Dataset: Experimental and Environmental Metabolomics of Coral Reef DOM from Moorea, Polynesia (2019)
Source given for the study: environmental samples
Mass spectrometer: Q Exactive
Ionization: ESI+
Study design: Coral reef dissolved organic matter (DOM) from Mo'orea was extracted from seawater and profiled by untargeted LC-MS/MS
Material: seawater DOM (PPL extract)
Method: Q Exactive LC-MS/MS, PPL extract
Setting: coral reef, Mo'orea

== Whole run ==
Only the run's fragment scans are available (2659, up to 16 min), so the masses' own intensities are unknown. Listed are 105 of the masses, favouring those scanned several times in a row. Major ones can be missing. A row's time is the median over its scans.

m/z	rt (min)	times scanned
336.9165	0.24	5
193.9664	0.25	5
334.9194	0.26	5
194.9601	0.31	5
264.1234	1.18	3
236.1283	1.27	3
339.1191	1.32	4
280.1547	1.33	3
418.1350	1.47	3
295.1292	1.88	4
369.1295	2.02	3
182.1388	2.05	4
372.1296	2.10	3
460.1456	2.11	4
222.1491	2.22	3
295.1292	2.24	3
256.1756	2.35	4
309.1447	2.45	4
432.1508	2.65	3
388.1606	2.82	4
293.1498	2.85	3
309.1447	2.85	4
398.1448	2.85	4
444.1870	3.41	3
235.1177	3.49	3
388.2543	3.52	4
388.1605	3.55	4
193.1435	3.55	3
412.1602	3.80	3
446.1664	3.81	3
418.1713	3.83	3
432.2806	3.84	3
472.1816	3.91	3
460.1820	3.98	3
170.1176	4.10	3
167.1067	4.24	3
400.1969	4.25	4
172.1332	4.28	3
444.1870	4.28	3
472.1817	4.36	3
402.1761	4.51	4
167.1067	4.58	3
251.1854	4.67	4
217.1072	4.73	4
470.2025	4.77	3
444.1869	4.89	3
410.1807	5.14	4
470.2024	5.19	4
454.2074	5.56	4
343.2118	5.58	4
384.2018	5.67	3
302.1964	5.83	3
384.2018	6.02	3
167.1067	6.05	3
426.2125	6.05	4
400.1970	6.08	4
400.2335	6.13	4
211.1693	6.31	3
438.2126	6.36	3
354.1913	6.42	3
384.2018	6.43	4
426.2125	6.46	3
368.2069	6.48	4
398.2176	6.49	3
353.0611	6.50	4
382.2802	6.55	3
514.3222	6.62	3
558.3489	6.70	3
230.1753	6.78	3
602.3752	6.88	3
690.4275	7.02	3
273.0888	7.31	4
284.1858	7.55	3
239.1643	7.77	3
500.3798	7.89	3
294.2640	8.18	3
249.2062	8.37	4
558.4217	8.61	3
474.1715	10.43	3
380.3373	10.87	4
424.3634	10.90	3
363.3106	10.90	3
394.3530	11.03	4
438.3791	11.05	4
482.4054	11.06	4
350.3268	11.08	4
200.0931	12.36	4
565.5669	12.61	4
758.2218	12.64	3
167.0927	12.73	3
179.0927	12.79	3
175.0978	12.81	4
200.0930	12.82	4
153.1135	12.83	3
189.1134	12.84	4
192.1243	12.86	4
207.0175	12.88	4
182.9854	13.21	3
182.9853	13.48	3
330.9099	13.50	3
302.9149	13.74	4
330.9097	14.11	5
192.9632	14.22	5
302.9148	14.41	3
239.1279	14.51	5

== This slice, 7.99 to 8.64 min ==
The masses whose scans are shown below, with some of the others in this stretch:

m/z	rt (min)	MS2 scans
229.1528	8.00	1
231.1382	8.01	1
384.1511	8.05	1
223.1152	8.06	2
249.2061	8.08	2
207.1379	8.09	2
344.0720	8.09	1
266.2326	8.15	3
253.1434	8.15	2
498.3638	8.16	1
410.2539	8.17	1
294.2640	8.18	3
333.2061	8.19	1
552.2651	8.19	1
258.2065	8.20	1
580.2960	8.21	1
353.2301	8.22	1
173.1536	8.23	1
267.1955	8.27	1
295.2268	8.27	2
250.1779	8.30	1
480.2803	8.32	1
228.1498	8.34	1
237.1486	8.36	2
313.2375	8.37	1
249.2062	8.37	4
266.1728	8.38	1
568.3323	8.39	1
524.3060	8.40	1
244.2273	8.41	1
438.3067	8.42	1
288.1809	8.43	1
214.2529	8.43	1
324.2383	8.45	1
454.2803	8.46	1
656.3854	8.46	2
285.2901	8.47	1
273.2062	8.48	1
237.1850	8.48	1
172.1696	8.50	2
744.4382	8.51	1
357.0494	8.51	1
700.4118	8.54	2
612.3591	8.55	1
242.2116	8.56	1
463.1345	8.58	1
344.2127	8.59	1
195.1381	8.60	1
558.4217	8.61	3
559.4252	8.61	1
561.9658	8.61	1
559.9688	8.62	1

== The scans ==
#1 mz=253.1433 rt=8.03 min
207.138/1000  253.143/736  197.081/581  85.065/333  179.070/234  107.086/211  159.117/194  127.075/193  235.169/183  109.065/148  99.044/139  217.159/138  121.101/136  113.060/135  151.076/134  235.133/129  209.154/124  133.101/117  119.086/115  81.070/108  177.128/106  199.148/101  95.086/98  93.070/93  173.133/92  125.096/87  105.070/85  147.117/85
Ion C14H21O4+, likely [M+H]+ of C14H20O4; structure open.
Fragment ions:
  m/z 81.070 C6H9+ (C8H12O4 lost)
  m/z 85.065 C5H9O+ (C9H12O3 lost)
  m/z 93.070 C7H9+ (C7H12O4 lost)
  m/z 95.086 C7H11+ (C7H10O4 lost)
  m/z 99.044 C5H7O2+ (C9H14O2 lost)
  m/z 105.070 C8H9+ (C6H12O4 lost)
  m/z 107.086 C8H11+ (C6H10O4 lost)
  m/z 109.065 C7H9O+ (C7H12O3 lost)
  m/z 113.060 C6H9O2+ (C8H12O2 lost)
  m/z 119.086 C9H11+ (C5H10O4 lost)
  m/z 121.101 C9H13+ (C5H8O4 lost)
  m/z 125.096 C8H13O+ (C6H8O3 lost)
  m/z 127.075 C7H11O2+ (C7H10O2 lost)
  m/z 133.101 C10H13+ (C4H8O4 lost)
  m/z 147.117 C11H15+ (C3H6O4 lost)
  m/z 151.076 C9H11O2+ (C5H10O2 lost)
  m/z 159.117 C12H15+ (C2H6O4 lost)
  m/z 173.133 C13H17+ (CH4O4 lost)
  m/z 177.128 C12H17O+ (C2H4O3 lost)
  m/z 179.070 C10H11O3+ (C4H10O lost)
  m/z 197.081 C10H13O4+ (C4H8 lost)
  m/z 207.138 C13H19O2+ (CH2O2 lost)
  m/z 209.154 C13H21O2+ (CO2 lost)
  m/z 235.133 C14H19O3+ (H2O lost)
  m/z 253.143 precursor

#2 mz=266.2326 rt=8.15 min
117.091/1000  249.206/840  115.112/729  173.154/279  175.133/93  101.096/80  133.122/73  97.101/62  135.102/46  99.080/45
[M+NH4]+ of C13H28O4; best candidate, uncertain: Tri(propylene glycol) butyl ether, CCCCOCC(C)OCC(C)OCC(C)O.
Candidates for C13H28O4 [M+NH4]+, with the chance of each:
  0.69 Tri(propylene glycol) butyl ether, CCCCOCC(C)OCC(C)OCC(C)O
  0.08 3-[3-(3-butoxypropoxy)propoxy]propan-1-ol, CCCCOCCCOCCCOCCCO
  0.23 other
Fragment ions:
  m/z 97.101 C7H13+
  m/z 99.080 C6H11O+
  m/z 101.096 C6H13O+
  m/z 115.112 C7H15O+
  m/z 117.091 C6H13O2+
  m/z 133.122 C7H17O2+ (C6H15NO2 lost)
  m/z 135.102 C6H15O3+ (C7H17NO lost)
  m/z 173.154 C10H21O2+
  m/z 249.206 C13H29O4+ (NH3 lost)

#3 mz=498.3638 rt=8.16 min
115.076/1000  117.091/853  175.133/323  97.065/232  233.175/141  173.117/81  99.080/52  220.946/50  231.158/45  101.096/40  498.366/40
Ion C24H52NO9+, likely [M+NH4]+ of C24H48O9; structure open.
Fragment ions:
  m/z 97.065 C6H9O+
  m/z 99.080 C6H11O+
  m/z 101.096 C6H13O+
  m/z 115.076 C6H11O2+
  m/z 117.091 C6H13O2+
  m/z 173.117 C9H17O3+
  m/z 175.133 C9H19O3+
  m/z 233.175 C12H25O4+
  m/z 498.366 precursor

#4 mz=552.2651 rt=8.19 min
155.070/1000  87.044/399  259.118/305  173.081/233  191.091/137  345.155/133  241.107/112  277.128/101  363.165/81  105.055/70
Likely CC(O)CC(=O)OC(C)CC(=O)OC(C)CC(=O)OC(C)CC(=O)OC(C)CC(=O)OC(C)CC(=O)O (C24H38O13, [M+NH4]+).
Candidates for C24H38O13 [M+NH4]+, with the chance of each:
  0.76 CC(O)CC(=O)OC(C)CC(=O)OC(C)CC(=O)OC(C)CC(=O)OC(C)CC(=O)OC(C)CC(=O)O
  0.24 other
Fragment ions:
  m/z 87.044 C4H7O2+
  m/z 105.055 C4H9O3+
  m/z 155.070 C8H11O3+
  m/z 173.081 C8H13O4+
  m/z 191.091 C8H15O5+
  m/z 241.107 C12H17O5+
  m/z 259.118 C12H19O6+
  m/z 277.128 C12H21O7+
  m/z 345.155 C16H25O8+
  m/z 363.165 C16H27O9+ (C8H15NO4 lost)

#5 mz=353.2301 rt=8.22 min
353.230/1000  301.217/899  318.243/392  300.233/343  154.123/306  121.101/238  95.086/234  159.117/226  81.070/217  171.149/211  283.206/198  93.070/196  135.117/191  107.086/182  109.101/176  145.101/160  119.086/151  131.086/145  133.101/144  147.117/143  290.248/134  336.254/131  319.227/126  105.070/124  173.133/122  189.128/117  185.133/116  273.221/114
Low-mass fragments fit 173.133 C13H17+, 171.149 C9H19N2O+, 159.117 C12H15+, 154.123 C9H16NO+, 147.117 C11H15+, 145.101 C11H13+, 135.117 C10H15+, 133.101 C10H13+, 131.086 C10H11+, 121.101 C9H13+, 119.086 C9H11+, 109.101 C8H13+, 107.086 C8H11+, 105.070 C8H9+, 95.086 C7H11+, 93.070 C7H9+, 81.070 C6H9+. No confident formula. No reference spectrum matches.

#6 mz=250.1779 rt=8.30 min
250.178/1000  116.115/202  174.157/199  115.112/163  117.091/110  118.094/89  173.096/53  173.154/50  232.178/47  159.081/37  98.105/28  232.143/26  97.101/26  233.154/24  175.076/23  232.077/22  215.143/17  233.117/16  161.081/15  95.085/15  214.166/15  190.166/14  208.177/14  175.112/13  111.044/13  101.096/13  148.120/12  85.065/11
The ion is C13H25NNaO2+. This ion alone may not settle the call.

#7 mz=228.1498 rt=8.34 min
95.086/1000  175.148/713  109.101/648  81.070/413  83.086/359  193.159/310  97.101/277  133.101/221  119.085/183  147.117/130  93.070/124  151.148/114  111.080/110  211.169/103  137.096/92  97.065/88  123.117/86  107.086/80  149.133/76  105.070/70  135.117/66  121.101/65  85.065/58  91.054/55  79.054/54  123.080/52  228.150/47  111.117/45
Ion formula probably C14H18N3+.
Fragment ions:
  m/z 79.054 C6H7+ (C8H11N3 lost)
  m/z 81.070 C6H9+ (C8H9N3 lost)
  m/z 83.086 C6H11+ (C8H7N3 lost)
  m/z 91.054 C7H7+ (C7H11N3 lost)
  m/z 93.070 C7H9+ (C7H9N3 lost)
  m/z 95.086 C7H11+ (C7H7N3 lost)
  m/z 97.101 C7H13+ (C7H5N3 lost)
  m/z 105.070 C8H9+ (C6H9N3 lost)
  m/z 107.086 C8H11+ (C6H7N3 lost)
  m/z 109.101 C8H13+ (C6H5N3 lost)
  m/z 111.117 C8H15+ (C6H3N3 lost)
  m/z 119.085 C9H11+ (C5H7N3 lost)
  m/z 121.101 C9H13+ (C5H5N3 lost)
  m/z 123.117 C9H15+ (C5H3N3 lost)
  m/z 133.101 C10H13+ (C4H5N3 lost)
  m/z 135.117 C10H15+ (C4H3N3 lost)
  m/z 147.117 C11H15+ (C3H3N3 lost)
  m/z 228.150 precursor

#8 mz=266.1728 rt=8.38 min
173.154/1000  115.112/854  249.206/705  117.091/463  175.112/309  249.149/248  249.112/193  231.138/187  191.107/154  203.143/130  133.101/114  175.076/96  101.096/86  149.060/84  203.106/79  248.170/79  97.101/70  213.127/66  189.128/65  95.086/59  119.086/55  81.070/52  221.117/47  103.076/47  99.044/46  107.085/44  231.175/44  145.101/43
Low-mass fragments fit 173.154 C10H21O2+, 117.091 C6H13O2+, 115.112 C7H15O+, 101.096 C6H13O+, 97.101 C7H13+, 95.086 C7H11+, 81.070 C6H9+. No confident formula. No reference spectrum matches.

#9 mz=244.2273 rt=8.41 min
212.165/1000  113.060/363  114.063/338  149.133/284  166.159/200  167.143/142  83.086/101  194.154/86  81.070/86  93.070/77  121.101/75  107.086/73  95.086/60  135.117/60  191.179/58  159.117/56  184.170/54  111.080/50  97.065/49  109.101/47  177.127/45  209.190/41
The ion is C14H30NO2+. This scan alone may not settle the call. Some main peaks are unassigned, so the spectrum may be mixed.

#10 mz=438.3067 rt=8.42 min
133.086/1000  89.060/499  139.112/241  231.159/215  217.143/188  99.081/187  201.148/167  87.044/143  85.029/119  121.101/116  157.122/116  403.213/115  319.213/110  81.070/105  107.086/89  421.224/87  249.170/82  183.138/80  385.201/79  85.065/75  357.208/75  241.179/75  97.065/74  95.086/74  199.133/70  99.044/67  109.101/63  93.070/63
Ion C21H44NO8+, likely [M+NH4]+ of C21H40O8; structure open.
Fragment ions:
  m/z 81.070 C6H9+
  m/z 85.029 C4H5O2+
  m/z 85.065 C5H9O+
  m/z 87.044 C4H7O2+
  m/z 89.060 C4H9O2+
  m/z 93.070 C7H9+
  m/z 95.086 C7H11+
  m/z 97.065 C6H9O+
  m/z 99.044 C5H7O2+
  m/z 99.081 C6H11O+
  m/z 107.086 C8H11+
  m/z 109.101 C8H13+
  m/z 121.101 C9H13+
  m/z 133.086 C6H13O3+
  m/z 139.112 C9H15O+
  m/z 157.122 C9H17O2+
  m/z 183.138 C11H19O2+
  m/z 199.133 C11H19O3+
  m/z 201.148 C11H21O3+
  m/z 217.143 C11H21O4+
  m/z 231.159 C12H23O4+
  m/z 249.170 C12H25O5+ (C9H19NO3 lost)
  m/z 319.213 C16H31O6+ (C5H13NO2 lost)

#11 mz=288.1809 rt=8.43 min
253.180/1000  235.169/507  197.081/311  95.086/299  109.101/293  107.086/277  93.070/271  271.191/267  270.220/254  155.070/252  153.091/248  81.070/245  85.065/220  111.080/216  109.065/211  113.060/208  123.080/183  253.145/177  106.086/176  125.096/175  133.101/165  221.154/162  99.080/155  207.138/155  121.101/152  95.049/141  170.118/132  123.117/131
Neutral losses: H2O + NH3 to 253.145. Low-mass fragments fit 170.118 C9H16NO2+, 155.070 C8H11O3+, 125.096 C8H13O+, 123.117 C9H15+, 123.080 C8H11O+, 121.101 C9H13+, 113.060 C6H9O2+, 111.080 C7H11O+, 109.101 C8H13+, 109.065 C7H9O+, 107.086 C8H11+, 106.086 C4H12NO2+, 99.080 C6H11O+, 95.086 C7H11+, 95.049 C6H7O+, 93.070 C7H9+, 85.065 C5H9O+, 81.070 C6H9+. No confident formula. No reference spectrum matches.

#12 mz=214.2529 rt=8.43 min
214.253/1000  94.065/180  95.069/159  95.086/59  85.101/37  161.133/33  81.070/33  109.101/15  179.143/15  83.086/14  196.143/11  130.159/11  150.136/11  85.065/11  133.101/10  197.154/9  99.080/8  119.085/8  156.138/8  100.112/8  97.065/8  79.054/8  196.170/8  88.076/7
The ion is C14H32N+.

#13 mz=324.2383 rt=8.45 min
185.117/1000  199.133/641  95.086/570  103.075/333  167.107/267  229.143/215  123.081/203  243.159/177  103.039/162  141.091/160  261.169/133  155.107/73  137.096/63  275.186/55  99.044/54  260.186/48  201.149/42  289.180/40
Ion C15H34NO6+, likely [M+NH4]+ of C15H30O6; structure open.
Fragment ions:
  m/z 95.086 C7H11+
  m/z 99.044 C5H7O2+
  m/z 103.039 C4H7O3+
  m/z 103.075 C5H11O2+
  m/z 123.081 C8H11O+
  m/z 137.096 C9H13O+
  m/z 141.091 C8H13O2+
  m/z 155.107 C9H15O2+
  m/z 167.107 C10H15O2+
  m/z 229.143 C12H21O4+
  m/z 243.159 C13H23O4+
  m/z 260.186 C13H26NO4+
  m/z 261.169 C13H25O5+
  m/z 275.186 C14H27O5+

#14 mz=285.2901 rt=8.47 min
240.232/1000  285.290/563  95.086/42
[M+H]+ of C17H36N2O; probably N-[3-(Dimethylamino)propyl]dodecanamide, CCCCCCCCCCCC(=O)NCCCN(C)C or a near isomer.
Fragment ions:
  m/z 95.086 C7H11+
  m/z 240.232 C15H30NO+ (C2H7N lost)
  m/z 285.290 precursor

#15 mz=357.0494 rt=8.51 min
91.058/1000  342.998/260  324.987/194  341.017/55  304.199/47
Formula candidates: C15H18ClN2O2S2+, score 0.10. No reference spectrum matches.

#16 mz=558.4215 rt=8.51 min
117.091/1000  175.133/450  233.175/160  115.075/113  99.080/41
[M+NH4]+ of C27H56O10; best candidate, uncertain: PPG (9), CC(O)COC(C)COC(C)COC(C)COC(C)COC(C)COC(C)COC(C)COC(C)CO.
Candidates for C27H56O10 [M+NH4]+, with the chance of each:
  0.67 PPG (9), CC(O)COC(C)COC(C)COC(C)COC(C)COC(C)COC(C)COC(C)COC(C)CO
  0.33 other
Fragment ions:
  m/z 99.080 C6H11O+
  m/z 115.075 C6H11O2+
  m/z 117.091 C6H13O2+
  m/z 175.133 C9H19O3+
  m/z 233.175 C12H25O4+

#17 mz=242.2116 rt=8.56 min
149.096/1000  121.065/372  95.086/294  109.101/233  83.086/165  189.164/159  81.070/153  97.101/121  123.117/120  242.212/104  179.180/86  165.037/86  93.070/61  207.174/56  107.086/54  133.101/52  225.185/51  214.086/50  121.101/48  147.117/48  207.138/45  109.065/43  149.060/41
The ion is C14H28NO2+.
Fragment ions:
  m/z 81.070 C6H9+ (C8H19NO2 lost)
  m/z 83.086 C6H11+ (C8H17NO2 lost)
  m/z 93.070 C7H9+
  m/z 95.086 C7H11+ (C7H17NO2 lost)
  m/z 97.101 C7H13+ (C7H15NO2 lost)
  m/z 107.086 C8H11+
  m/z 109.065 C7H9O+
  m/z 109.101 C8H13+ (C6H15NO2 lost)
  m/z 121.065 C8H9O+
  m/z 121.101 C9H13+
  m/z 123.117 C9H15+ (C5H13NO2 lost)
  m/z 133.101 C10H13+
  m/z 147.117 C11H15+
  m/z 179.180 C13H23+ (CH5NO2 lost)
  m/z 189.164 C14H21+ (2 H2O + NH3 lost)
  m/z 207.174 C14H23O+ (H2O + NH3 lost)
  m/z 225.185 C14H25O2+ (NH3 lost)
  m/z 242.212 precursor

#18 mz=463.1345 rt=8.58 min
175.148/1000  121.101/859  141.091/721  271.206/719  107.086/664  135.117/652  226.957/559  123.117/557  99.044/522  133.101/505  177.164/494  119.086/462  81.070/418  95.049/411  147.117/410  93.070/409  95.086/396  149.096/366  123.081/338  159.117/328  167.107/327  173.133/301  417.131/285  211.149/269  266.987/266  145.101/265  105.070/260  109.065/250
Formula candidates: C21H23N2O10+, score 0.88. Top candidate: [M+H]+ of C21H22N2O10. If C21H23N2O10+: fragments: 417.131 C20H21N2O8+, 211.149 C16H19+, 175.148 C13H19+, 173.133 C13H17+, 167.107 C10H15O2+, 159.117 C12H15+, 149.096 C10H13O+, 147.117 C11H15+, 145.101 C11H13+, 141.091 C8H13O2+, 135.117 C10H15+, 133.101 C10H13+, 123.117 C9H15+, 123.081 C8H11O+, 121.101 C9H13+, 119.086 C9H11+, 109.065 C7H9O+, 107.086 C8H11+, 105.070 C8H9+, 99.044 C5H7O2+, 95.086 C7H11+, 95.049 C6H7O+, 93.070 C7H9+, 81.070 C6H9+. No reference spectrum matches.

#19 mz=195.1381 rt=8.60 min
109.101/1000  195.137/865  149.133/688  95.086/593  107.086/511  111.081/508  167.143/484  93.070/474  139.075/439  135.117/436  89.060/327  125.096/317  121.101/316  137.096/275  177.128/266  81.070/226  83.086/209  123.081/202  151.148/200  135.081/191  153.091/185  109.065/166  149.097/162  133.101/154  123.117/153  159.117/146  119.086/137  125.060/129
Ion C12H19O2+, likely [M+H]+ of C12H18O2; structure open.
Fragment ions:
  m/z 81.070 C6H9+ (C6H10O2 lost)
  m/z 83.086 C6H11+ (C6H8O2 lost)
  m/z 93.070 C7H9+ (C5H10O2 lost)
  m/z 95.086 C7H11+ (C5H8O2 lost)
  m/z 107.086 C8H11+ (C4H8O2 lost)
  m/z 109.065 C7H9O+ (C5H10O lost)
  m/z 109.101 C8H13+ (C4H6O2 lost)
  m/z 111.081 C7H11O+ (C5H8O lost)
  m/z 119.086 C9H11+ (C3H8O2 lost)
  m/z 121.101 C9H13+ (C3H6O2 lost)
  m/z 123.081 C8H11O+ (C4H8O lost)
  m/z 123.117 C9H15+ (C3H4O2 lost)
  m/z 125.060 C7H9O2+ (C5H10 lost)
  m/z 125.096 C8H13O+ (C4H6O lost)
  m/z 133.101 C10H13+ (C2H6O2 lost)
  m/z 135.081 C9H11O+ (C3H8O lost)
  m/z 135.117 C10H15+ (C2H4O2 lost)
  m/z 137.096 C9H13O+ (C3H6O lost)
  m/z 139.075 C8H11O2+ (C4H8 lost)
  m/z 149.097 C10H13O+ (C2H6O lost)
  m/z 149.133 C11H17+ (CH2O2 lost)
  m/z 151.148 C11H19+ (CO2 lost)
  m/z 153.091 C9H13O2+ (C3H6 lost)
  m/z 159.117 C12H15+ (2 H2O lost)
  m/z 167.143 C11H19O+ (CO lost)
  m/z 177.128 C12H17O+ (H2O lost)
  m/z 195.137 precursor

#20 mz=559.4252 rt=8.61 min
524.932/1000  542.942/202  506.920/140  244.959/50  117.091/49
The ion is C27H60NO10+. The selected precursor is its M+1 isotope peak.

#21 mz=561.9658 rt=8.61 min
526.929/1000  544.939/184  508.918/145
Reads as inorganic or metal-containing ion.

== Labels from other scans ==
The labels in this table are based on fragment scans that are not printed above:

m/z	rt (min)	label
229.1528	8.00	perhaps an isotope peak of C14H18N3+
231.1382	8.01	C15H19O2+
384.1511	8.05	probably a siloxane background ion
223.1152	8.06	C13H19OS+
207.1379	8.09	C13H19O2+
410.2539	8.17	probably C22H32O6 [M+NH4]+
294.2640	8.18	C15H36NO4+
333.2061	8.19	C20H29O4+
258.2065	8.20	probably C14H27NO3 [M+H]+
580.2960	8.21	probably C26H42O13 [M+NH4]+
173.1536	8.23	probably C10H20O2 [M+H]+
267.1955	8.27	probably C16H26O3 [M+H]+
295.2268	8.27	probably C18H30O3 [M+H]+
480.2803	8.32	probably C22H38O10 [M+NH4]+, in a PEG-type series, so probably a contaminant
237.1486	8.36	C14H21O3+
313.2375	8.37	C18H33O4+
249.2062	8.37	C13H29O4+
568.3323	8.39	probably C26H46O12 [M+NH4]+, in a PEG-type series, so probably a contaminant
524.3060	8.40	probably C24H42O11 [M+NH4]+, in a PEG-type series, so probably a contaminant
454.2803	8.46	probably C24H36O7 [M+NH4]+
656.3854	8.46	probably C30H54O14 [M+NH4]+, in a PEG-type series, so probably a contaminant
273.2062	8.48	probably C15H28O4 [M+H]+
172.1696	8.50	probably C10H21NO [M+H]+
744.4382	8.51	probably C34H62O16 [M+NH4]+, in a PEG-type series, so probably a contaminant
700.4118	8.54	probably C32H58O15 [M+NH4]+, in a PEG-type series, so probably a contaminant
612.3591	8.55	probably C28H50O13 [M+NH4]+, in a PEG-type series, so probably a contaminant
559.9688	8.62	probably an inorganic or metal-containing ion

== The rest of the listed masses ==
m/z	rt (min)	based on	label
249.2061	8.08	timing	probably [M+H]+ of the molecule that gives 266.2326 (tentatively Tri(propylene glycol) butyl ether), usually a lab contaminant
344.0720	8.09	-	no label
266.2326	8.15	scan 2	tentatively Tri(propylene glycol) butyl ether, C13H28O4 [M+NH4]+, usually a lab contaminant
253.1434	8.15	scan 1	probably C14H20O4 [M+H]+
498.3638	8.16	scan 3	probably C24H48O9 [M+NH4]+
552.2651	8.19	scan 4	likely CC(O)CC(=O)OC(C)CC(=O)OC(C)CC(=O)OC(C)CC(=O)OC(C)CC(=O)OC(C)CC(=O)O, C24H38O13 [M+NH4]+, usually a lab contaminant
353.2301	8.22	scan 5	no label
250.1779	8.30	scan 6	probably C13H25NNaO2+
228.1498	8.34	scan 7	tentatively C14H18N3+
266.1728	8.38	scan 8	no label
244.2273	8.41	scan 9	probably C14H30NO2+ (the spectrum may be mixed)
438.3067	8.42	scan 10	probably C21H40O8 [M+NH4]+
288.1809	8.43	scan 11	no label
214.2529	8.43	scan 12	probably C14H32N+
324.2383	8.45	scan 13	probably C15H30O6 [M+NH4]+
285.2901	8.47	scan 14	likely N-[3-(Dimethylamino)propyl]dodecanamide or an isomer, C17H36N2O [M+H]+, usually a lab contaminant
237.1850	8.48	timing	probably [M+H-2H2O]+ of the molecule that gives 273.2062 (C15H28O4)
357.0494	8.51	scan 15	no label
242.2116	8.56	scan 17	C14H28NO2+
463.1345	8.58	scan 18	no label
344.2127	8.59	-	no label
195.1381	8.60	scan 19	probably C12H18O2 [M+H]+
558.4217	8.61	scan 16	tentatively PPG (9), C27H56O10 [M+NH4]+, usually a lab contaminant
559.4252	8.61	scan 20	perhaps an isotope peak of C27H60NO10+
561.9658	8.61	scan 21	probably an inorganic or metal-containing ion

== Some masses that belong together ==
- At 8.15 min, 2 masses probably come from one molecule, tentatively Tri(propylene glycol) butyl ether (C13H28O4), usually a lab contaminant: 266.2326 [M+NH4]+ and 249.2061 [M+H]+.
- At 8.48 min, 2 masses probably come from one molecule, C15H28O4: 273.2062 [M+H]+ and 237.1850 [M+H-2H2O]+.